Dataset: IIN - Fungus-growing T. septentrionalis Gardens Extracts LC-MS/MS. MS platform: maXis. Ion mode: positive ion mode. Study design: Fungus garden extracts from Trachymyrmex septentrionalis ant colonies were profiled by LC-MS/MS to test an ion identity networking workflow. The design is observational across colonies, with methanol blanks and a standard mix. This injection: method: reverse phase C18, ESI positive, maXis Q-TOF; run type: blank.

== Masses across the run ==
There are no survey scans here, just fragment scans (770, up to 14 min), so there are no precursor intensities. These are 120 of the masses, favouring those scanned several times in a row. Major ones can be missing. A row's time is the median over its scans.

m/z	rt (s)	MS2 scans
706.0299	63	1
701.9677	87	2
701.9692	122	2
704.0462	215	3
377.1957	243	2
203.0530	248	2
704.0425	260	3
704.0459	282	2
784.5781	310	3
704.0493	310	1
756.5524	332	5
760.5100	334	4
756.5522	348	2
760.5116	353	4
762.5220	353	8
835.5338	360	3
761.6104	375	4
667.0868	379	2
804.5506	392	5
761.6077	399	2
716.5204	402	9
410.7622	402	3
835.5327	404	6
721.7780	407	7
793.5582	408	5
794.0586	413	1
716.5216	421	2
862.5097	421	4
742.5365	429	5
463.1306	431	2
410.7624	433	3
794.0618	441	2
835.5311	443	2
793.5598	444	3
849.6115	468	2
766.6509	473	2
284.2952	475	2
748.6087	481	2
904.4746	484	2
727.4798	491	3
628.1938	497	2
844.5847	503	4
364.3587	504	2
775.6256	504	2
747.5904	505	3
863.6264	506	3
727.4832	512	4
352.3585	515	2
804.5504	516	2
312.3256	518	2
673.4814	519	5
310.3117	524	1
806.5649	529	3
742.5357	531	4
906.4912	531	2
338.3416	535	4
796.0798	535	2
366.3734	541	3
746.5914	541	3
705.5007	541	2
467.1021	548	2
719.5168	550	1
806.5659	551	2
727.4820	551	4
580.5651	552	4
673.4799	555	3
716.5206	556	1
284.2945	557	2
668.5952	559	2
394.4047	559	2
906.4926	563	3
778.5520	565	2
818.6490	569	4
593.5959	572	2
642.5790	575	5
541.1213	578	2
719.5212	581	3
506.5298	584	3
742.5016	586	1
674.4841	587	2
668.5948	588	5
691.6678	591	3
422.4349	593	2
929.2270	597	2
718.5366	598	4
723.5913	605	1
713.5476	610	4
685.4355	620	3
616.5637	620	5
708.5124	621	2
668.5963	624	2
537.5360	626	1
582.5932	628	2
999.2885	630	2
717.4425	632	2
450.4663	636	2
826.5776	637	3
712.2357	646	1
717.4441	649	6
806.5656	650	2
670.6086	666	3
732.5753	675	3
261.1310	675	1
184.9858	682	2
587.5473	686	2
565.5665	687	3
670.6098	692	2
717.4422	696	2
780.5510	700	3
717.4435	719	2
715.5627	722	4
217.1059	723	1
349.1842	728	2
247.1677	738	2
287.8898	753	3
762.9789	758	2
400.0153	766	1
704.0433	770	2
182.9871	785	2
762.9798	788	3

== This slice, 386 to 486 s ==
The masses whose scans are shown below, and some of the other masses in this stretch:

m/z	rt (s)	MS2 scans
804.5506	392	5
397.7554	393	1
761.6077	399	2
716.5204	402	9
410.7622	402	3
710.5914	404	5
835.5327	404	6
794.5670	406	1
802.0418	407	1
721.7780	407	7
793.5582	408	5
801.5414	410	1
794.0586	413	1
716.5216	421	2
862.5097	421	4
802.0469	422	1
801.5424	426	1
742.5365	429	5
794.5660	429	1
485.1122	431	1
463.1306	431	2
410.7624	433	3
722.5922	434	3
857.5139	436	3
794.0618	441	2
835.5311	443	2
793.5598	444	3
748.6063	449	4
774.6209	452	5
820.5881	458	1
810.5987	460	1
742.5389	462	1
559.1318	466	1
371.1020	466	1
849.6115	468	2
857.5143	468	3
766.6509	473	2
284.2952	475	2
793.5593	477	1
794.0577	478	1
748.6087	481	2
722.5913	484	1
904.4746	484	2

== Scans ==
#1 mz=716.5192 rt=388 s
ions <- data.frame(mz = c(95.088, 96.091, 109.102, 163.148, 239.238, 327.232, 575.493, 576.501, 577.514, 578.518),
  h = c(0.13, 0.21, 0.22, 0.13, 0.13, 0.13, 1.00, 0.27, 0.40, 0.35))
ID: Best ion formula, uncertain: C39H75NO8P+. Likely class: Glycerophospholipids.
Fragment ions: 109.102 C8H13+ | 163.148 C12H19+ | 239.238 C16H31O+ | 327.232 C22H31O2+ | 576.501 C36H66NO4+

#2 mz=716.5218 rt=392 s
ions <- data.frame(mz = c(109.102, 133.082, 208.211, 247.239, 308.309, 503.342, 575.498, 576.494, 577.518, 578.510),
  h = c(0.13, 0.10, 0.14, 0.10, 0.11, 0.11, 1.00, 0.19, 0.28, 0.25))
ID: The ion is C39H75NO8P+. Likely class: Glycerophospholipids.
Fragment ions: 109.102 C8H13+ | 577.518 C37H69O4+

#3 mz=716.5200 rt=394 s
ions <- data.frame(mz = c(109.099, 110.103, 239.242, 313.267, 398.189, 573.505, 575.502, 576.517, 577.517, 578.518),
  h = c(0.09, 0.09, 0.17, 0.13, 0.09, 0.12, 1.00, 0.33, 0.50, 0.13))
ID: phosphatidylethanolamine; PE 34:2; C39H74NO8P; [M+H]+.
Fragment ions: 575.502 C37H67O4+ | 577.517 C37H69O4+

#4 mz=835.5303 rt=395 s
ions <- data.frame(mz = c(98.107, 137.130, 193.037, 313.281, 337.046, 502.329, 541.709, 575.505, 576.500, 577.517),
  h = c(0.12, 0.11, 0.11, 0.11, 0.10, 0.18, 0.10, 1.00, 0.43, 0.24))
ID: Ion C43H80O13P+, likely [M+H]+ of C43H79O13P; structure open. Likely class: Glycerophospholipids.
Fragment ions: 337.046 C15H14O7P+ | 575.505 C37H67O4+ | 577.517 C37H69O4+

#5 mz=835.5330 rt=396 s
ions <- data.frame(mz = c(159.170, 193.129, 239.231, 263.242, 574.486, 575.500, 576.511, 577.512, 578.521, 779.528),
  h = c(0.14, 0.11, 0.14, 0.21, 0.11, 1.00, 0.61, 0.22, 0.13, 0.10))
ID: Ion C43H80O13P+, likely [M+H]+ of C43H79O13P; structure open. Likely class: Glycerophospholipids.

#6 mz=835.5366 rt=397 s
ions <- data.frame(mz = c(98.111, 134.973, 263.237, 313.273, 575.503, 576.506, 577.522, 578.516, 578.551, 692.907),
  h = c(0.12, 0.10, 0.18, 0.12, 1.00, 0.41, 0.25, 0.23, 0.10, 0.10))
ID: Ion C43H80O13P+, likely [M+H]+ of C43H79O13P; structure open.
Fragment ions: 263.237 C18H31O+ | 313.273 C19H37O3+ | 575.503 C37H67O4+ | 577.522 C37H69O4+

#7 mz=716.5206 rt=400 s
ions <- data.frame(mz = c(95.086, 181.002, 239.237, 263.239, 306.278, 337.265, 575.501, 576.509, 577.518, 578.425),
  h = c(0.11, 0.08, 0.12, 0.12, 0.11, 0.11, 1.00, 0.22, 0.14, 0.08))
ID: PE 34:2, C39H74NO8P, [M+H]+; phosphatidylethanolamine by its class-specific fragments.
Fragment ions: 95.086 C7H11+ | 239.237 C16H31O+ | 306.278 C20H36NO+ | 575.501 C37H67O4+ | 576.509 C33H71NO4P+ | 577.518 C37H69O4+

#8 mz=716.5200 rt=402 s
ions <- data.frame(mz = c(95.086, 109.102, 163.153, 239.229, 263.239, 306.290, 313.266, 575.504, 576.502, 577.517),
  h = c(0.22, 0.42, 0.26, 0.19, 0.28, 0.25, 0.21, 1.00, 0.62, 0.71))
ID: Fragments are those of a phosphatidylethanolamine. Mass fits PE 34:2, C39H74NO8P, as [M+H]+.
Fragment ions: 95.086 C7H11+ | 109.102 C8H13+ | 263.239 C18H31O+ | 575.504 C37H67O4+ | 577.517 C37H69O4+

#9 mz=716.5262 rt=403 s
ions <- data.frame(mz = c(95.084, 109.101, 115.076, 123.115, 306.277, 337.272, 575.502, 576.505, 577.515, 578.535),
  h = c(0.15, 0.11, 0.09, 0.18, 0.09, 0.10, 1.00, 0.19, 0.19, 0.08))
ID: The ion is C39H75NO8P+. Likely class: Glycerophospholipids.
Fragment ions: 95.084 C7H11+ | 109.101 C8H13+ | 115.076 C6H11O2+ | 306.277 C20H36NO+ | 337.272 C21H37O3+ | 575.502 C37H67O4+

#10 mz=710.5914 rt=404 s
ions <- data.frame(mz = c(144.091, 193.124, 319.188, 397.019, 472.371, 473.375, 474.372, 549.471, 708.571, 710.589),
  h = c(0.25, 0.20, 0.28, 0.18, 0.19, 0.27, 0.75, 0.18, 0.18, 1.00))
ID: Best ion formula, uncertain: C42H80NO7+.

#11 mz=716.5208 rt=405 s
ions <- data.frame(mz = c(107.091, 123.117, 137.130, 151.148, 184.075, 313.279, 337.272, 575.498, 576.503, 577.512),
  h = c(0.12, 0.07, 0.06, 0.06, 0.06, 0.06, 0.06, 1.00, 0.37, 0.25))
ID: The ion is C39H75NO8P+. Likely class: Glycerophospholipids.
Fragment ions: 123.117 C9H15+ | 151.148 C11H19+ | 337.272 C21H37O3+

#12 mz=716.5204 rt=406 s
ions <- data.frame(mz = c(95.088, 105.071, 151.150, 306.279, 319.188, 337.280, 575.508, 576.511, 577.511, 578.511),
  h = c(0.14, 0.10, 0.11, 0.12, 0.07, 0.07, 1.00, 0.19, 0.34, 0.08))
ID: The ion is C39H75NO8P+. Likely class: Glycerophospholipids.
Fragment ions: 306.279 C20H36NO+ | 319.188 C19H27O4+ | 575.508 C37H67O4+ | 578.511 C36H68NO4+

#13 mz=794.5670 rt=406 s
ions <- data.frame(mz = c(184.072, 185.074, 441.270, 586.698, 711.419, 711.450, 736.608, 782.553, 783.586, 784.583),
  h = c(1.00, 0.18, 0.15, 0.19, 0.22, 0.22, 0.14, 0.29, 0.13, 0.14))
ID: Best ion formula, uncertain: C45H81NO8P+. Much of the strong signal is not assigned to this ion.

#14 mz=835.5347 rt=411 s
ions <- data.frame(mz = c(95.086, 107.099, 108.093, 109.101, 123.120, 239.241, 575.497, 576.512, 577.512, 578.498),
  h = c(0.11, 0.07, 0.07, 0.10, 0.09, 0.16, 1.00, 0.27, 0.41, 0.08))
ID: Ion C43H80O13P+, likely [M+H]+ of C43H79O13P; structure open. Likely class: Glycerophospholipids.
Fragment ions: 95.086 C7H11+ | 109.101 C8H13+

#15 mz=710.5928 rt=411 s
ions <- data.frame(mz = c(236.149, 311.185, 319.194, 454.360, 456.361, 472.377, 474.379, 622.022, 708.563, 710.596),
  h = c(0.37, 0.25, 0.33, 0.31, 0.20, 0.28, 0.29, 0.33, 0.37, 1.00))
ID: Level 3: DGTS 32:1 | C42H79NO7 | [M+H]+.
Fragment ions: 236.149 C10H22NO5+ | 311.185 C17H27O5+ | 474.379 C26H52NO6+ | 710.596 C42H80NO7+ precursor

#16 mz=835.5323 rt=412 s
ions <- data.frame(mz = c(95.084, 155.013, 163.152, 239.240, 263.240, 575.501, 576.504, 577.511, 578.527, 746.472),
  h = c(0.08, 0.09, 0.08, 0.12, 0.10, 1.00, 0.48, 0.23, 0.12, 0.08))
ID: Ion C43H80O13P+, likely [M+H]+ of C43H79O13P; structure open. Likely class: Glycerophospholipids.
Fragment ions: 575.501 C37H67O4+

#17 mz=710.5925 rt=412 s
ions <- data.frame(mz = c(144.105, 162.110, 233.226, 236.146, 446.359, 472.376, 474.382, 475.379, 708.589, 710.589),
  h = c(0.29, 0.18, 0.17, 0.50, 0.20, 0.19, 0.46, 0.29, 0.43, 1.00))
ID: Best ion formula, uncertain: C42H80NO7+.

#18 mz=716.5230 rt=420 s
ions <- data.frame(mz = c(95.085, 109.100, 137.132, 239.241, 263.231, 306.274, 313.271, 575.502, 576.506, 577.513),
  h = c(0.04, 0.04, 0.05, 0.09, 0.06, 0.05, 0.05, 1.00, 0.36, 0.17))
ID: Fragments are those of a phosphatidylethanolamine. Mass fits PE 34:2, C39H74NO8P, as [M+H]+.
Fragment ions: 109.100 C8H13+ | 137.132 C10H17+ | 313.271 C19H37O3+ | 575.502 C37H67O4+

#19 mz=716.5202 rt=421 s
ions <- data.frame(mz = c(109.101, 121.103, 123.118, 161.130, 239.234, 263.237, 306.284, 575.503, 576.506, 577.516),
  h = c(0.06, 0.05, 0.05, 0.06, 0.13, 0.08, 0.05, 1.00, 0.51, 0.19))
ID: Fragments are those of a phosphatidylethanolamine. Mass fits PE 34:2, C39H74NO8P, as [M+H]+. Only the total of carbons and double bonds is known.
Fragment ions: 109.101 C8H13+ | 123.118 C9H15+ | 263.237 C18H31O+ | 575.503 C37H67O4+ | 577.516 C37H69O4+

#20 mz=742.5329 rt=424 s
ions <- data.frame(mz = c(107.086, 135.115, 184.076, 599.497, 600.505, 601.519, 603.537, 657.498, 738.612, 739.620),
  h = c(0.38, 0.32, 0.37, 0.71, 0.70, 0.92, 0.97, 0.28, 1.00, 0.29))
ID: Best ion formula, uncertain: C41H77NO8P+.
Fragment ions: 107.086 C8H11+ | 184.076 C12H10NO+ | 601.519 C39H69O4+ | 603.537 C39H71O4+

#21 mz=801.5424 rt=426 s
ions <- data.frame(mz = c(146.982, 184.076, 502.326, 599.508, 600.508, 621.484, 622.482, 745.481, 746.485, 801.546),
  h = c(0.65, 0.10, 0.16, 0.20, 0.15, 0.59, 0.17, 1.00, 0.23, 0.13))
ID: Precursor loses C4H8 to 745.481, C6H12O6 to 621.484.

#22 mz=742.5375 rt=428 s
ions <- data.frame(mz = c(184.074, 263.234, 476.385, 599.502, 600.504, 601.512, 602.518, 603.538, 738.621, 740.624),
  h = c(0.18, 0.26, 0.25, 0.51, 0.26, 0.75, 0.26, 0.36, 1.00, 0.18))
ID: Best ion formula, uncertain: C41H77NO8P+. Likely class: Glycerophospholipids.
Fragment ions: 476.385 C26H55NO4P+ | 599.502 C39H67O4+ | 603.538 C39H71O4+

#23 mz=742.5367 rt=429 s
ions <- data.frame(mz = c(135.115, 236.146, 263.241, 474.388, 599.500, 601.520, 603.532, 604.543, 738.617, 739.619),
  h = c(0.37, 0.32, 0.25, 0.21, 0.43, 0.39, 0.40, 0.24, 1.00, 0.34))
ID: Best ion formula, uncertain: C41H77NO8P+.

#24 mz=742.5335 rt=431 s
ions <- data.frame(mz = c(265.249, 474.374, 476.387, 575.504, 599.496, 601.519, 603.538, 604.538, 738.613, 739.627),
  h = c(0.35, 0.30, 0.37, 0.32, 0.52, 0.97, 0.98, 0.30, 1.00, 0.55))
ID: Best ion formula, uncertain: C41H77NO8P+. Likely class: Glycerophospholipids.
Fragment ions: 474.374 C26H53NO4P+ | 476.387 C26H55NO4P+ | 575.504 C37H67O4+ | 601.519 C39H69O4+ | 603.538 C39H71O4+

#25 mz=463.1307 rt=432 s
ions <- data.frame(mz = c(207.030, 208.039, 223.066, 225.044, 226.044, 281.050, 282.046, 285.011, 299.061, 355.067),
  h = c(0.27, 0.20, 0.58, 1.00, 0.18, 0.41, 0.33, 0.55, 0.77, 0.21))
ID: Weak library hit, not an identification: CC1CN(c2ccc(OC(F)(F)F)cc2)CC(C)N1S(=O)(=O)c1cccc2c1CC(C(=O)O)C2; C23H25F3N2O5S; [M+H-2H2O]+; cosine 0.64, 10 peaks.

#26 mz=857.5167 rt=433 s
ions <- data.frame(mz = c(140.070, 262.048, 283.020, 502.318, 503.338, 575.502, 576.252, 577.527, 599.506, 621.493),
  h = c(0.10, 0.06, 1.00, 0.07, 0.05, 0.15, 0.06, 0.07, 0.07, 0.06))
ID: Likely the lipid PI 34:2 (C43H79O13P, [M+Na]+).
Fragment ions: 599.506 C39H67O4+

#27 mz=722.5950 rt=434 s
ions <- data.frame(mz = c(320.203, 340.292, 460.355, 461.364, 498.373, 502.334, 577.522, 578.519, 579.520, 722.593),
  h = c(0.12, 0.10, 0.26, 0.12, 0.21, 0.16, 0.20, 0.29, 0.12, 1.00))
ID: Level 3: DGTS 33:2 | C43H79NO7 | [M+H]+.
Fragment ions: 320.203 C22H26NO+ | 461.364 C29H49O4+ | 578.519 C36H68NO4+ | 722.593 C43H80NO7+ precursor

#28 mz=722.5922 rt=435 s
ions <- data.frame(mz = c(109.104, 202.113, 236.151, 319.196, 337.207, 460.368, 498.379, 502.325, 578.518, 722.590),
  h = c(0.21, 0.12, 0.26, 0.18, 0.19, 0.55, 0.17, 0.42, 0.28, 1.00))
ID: Unknown.

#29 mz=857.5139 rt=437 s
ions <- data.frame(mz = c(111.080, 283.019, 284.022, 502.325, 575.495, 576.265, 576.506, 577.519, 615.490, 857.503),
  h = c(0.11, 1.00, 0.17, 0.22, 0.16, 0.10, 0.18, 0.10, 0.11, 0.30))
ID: Likely the lipid PI 34:2 (C43H79O13P, [M+Na]+).
Fragment ions: 111.080 C7H11O+

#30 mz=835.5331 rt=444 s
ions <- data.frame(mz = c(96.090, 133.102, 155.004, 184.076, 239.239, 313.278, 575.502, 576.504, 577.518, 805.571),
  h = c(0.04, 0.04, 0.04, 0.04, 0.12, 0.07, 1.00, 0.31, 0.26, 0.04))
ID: Tentatively the lipid PI 34:2 (C43H79O13P, [M+H]+).
Fragment ions: 239.239 C16H31O+ | 575.502 C37H67O4+ | 577.518 C37H69O4+

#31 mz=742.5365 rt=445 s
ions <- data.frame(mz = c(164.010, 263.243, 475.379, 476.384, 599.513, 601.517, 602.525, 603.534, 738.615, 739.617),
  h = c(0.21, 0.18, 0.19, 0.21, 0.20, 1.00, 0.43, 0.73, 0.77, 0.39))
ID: The ion is C41H77NO8P+. Likely class: Glycerophospholipids.
Fragment ions: 164.010 C4H7NO4P+ | 475.379 C30H51O4+ | 476.384 C26H55NO4P+ | 599.513 C36H72O4P+ | 601.517 C39H69O4+ | 602.525 C35H73NO4P+ | 603.534 C39H71O4+

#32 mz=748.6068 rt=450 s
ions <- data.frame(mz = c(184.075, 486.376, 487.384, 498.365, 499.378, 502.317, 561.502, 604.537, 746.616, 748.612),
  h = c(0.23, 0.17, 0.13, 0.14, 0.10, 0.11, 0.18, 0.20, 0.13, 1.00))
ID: Unassigned.

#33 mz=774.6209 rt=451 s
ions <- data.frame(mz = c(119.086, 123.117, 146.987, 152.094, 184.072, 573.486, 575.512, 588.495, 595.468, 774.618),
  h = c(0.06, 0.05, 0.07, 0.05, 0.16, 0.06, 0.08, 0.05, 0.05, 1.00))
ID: Small ions: 123.117 C9H15+, 119.086 C9H11+.

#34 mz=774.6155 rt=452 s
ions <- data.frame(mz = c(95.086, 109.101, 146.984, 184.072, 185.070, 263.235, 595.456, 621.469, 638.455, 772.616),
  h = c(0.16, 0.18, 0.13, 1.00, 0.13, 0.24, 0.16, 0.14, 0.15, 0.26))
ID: Small ions: 109.101 C8H13+, 95.086 C7H11+.

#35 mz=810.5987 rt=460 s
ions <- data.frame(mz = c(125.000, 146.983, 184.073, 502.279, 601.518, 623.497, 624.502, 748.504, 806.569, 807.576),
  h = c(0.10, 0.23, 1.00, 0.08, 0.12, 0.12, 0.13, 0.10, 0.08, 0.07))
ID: Ion C46H85NO8P+, likely [M+H]+ of C46H84NO8P; structure open. Likely class: Glycerophospholipids.
Fragment ions: 125.000 C2H6O4P+ | 146.983 C4H4O4P+ | 184.073 C5H15NO4P+ | 601.518 C39H69O4+ | 623.497 C34H72O7P+

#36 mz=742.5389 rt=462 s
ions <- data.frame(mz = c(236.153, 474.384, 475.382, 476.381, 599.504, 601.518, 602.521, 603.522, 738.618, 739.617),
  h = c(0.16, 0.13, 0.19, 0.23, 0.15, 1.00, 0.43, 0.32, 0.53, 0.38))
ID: The ion is C41H77NO8P+. Likely class: Glycerophospholipids.
Fragment ions: 599.504 C39H67O4+ | 601.518 C39H69O4+

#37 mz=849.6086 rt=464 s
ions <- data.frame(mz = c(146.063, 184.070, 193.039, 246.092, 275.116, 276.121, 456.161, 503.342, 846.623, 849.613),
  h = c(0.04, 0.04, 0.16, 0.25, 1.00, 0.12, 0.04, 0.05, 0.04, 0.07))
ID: Tentatively the lipid PC 40:7 (C48H82NO8P, [M+NH4]+).
Fragment ions: 246.092 C17H12NO+ | 849.613 C48H86N2O8P+ precursor

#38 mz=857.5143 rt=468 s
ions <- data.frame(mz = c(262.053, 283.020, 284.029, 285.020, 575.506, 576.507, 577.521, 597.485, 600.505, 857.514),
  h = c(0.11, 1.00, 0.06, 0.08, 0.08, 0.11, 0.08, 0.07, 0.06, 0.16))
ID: Ion C43H79NaO13P+, likely [M+Na]+ of C43H79O13P; structure open. Likely class: Glycerophospholipids.
Fragment ions: 575.506 C37H67O4+ | 857.514 C43H79NaO13P+ precursor

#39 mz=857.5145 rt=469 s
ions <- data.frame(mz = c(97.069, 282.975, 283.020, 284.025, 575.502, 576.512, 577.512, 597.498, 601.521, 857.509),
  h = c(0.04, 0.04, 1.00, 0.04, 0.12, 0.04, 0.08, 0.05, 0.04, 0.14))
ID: Ion C43H79NaO13P+, likely [M+Na]+ of C43H79O13P; structure open. Likely class: Glycerophospholipids.

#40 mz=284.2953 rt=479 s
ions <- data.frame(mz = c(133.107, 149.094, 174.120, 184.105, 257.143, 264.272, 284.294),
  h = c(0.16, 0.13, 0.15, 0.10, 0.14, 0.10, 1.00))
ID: Best ion formula, uncertain: C18H38NO+.

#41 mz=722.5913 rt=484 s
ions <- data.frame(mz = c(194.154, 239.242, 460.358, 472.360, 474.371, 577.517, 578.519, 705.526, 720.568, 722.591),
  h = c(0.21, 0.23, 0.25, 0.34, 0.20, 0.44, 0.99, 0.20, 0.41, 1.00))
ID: Best ion formula, uncertain: C43H80NO7+.

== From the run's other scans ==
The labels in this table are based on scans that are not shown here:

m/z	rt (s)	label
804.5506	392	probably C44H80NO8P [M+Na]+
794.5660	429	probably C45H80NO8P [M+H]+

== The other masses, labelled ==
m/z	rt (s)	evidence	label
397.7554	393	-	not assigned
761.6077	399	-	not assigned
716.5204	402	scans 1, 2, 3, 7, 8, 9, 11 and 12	PE 34:2, C39H74NO8P [M+H]+
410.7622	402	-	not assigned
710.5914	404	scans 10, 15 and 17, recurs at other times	DGTS 32:1, C42H79NO7 [M+H]+ (perhaps background, or a peak's tail)
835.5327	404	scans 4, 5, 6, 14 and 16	probably C43H79O13P [M+H]+
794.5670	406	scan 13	tentatively C45H81NO8P+ (the spectrum may be mixed)
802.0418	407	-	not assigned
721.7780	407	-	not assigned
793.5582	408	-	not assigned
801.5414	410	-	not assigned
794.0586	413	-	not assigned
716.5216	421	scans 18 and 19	PE 34:2, C39H74NO8P [M+H]+
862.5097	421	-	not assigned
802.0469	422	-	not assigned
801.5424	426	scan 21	not assigned
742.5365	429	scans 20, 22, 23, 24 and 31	tentatively C41H77NO8P+
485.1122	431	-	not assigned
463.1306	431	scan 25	not assigned
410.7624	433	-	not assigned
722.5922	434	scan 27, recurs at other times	DGTS 33:2, C43H79NO7 [M+H]+ (perhaps background, or a peak's tail)
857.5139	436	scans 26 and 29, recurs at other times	likely PI 34:2, C43H79O13P [M+Na]+ (perhaps background, or a peak's tail)
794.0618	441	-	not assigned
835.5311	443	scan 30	tentatively PI 34:2, C43H79O13P [M+H]+
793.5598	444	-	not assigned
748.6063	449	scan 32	not assigned
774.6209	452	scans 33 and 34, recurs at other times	not assigned (perhaps background, or a peak's tail)
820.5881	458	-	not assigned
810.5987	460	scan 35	probably C46H84NO8P [M+H]+
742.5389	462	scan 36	C41H77NO8P+
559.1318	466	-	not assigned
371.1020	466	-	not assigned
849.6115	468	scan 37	tentatively PC 40:7, C48H82NO8P [M+NH4]+
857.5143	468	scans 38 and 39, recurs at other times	probably C43H79O13P [M+Na]+ (perhaps background, or a peak's tail)
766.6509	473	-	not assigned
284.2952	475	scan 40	tentatively C18H38NO+
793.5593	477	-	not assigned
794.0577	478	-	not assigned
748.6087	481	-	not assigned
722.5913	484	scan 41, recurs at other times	tentatively C43H80NO7+ (perhaps background, or a peak's tail)
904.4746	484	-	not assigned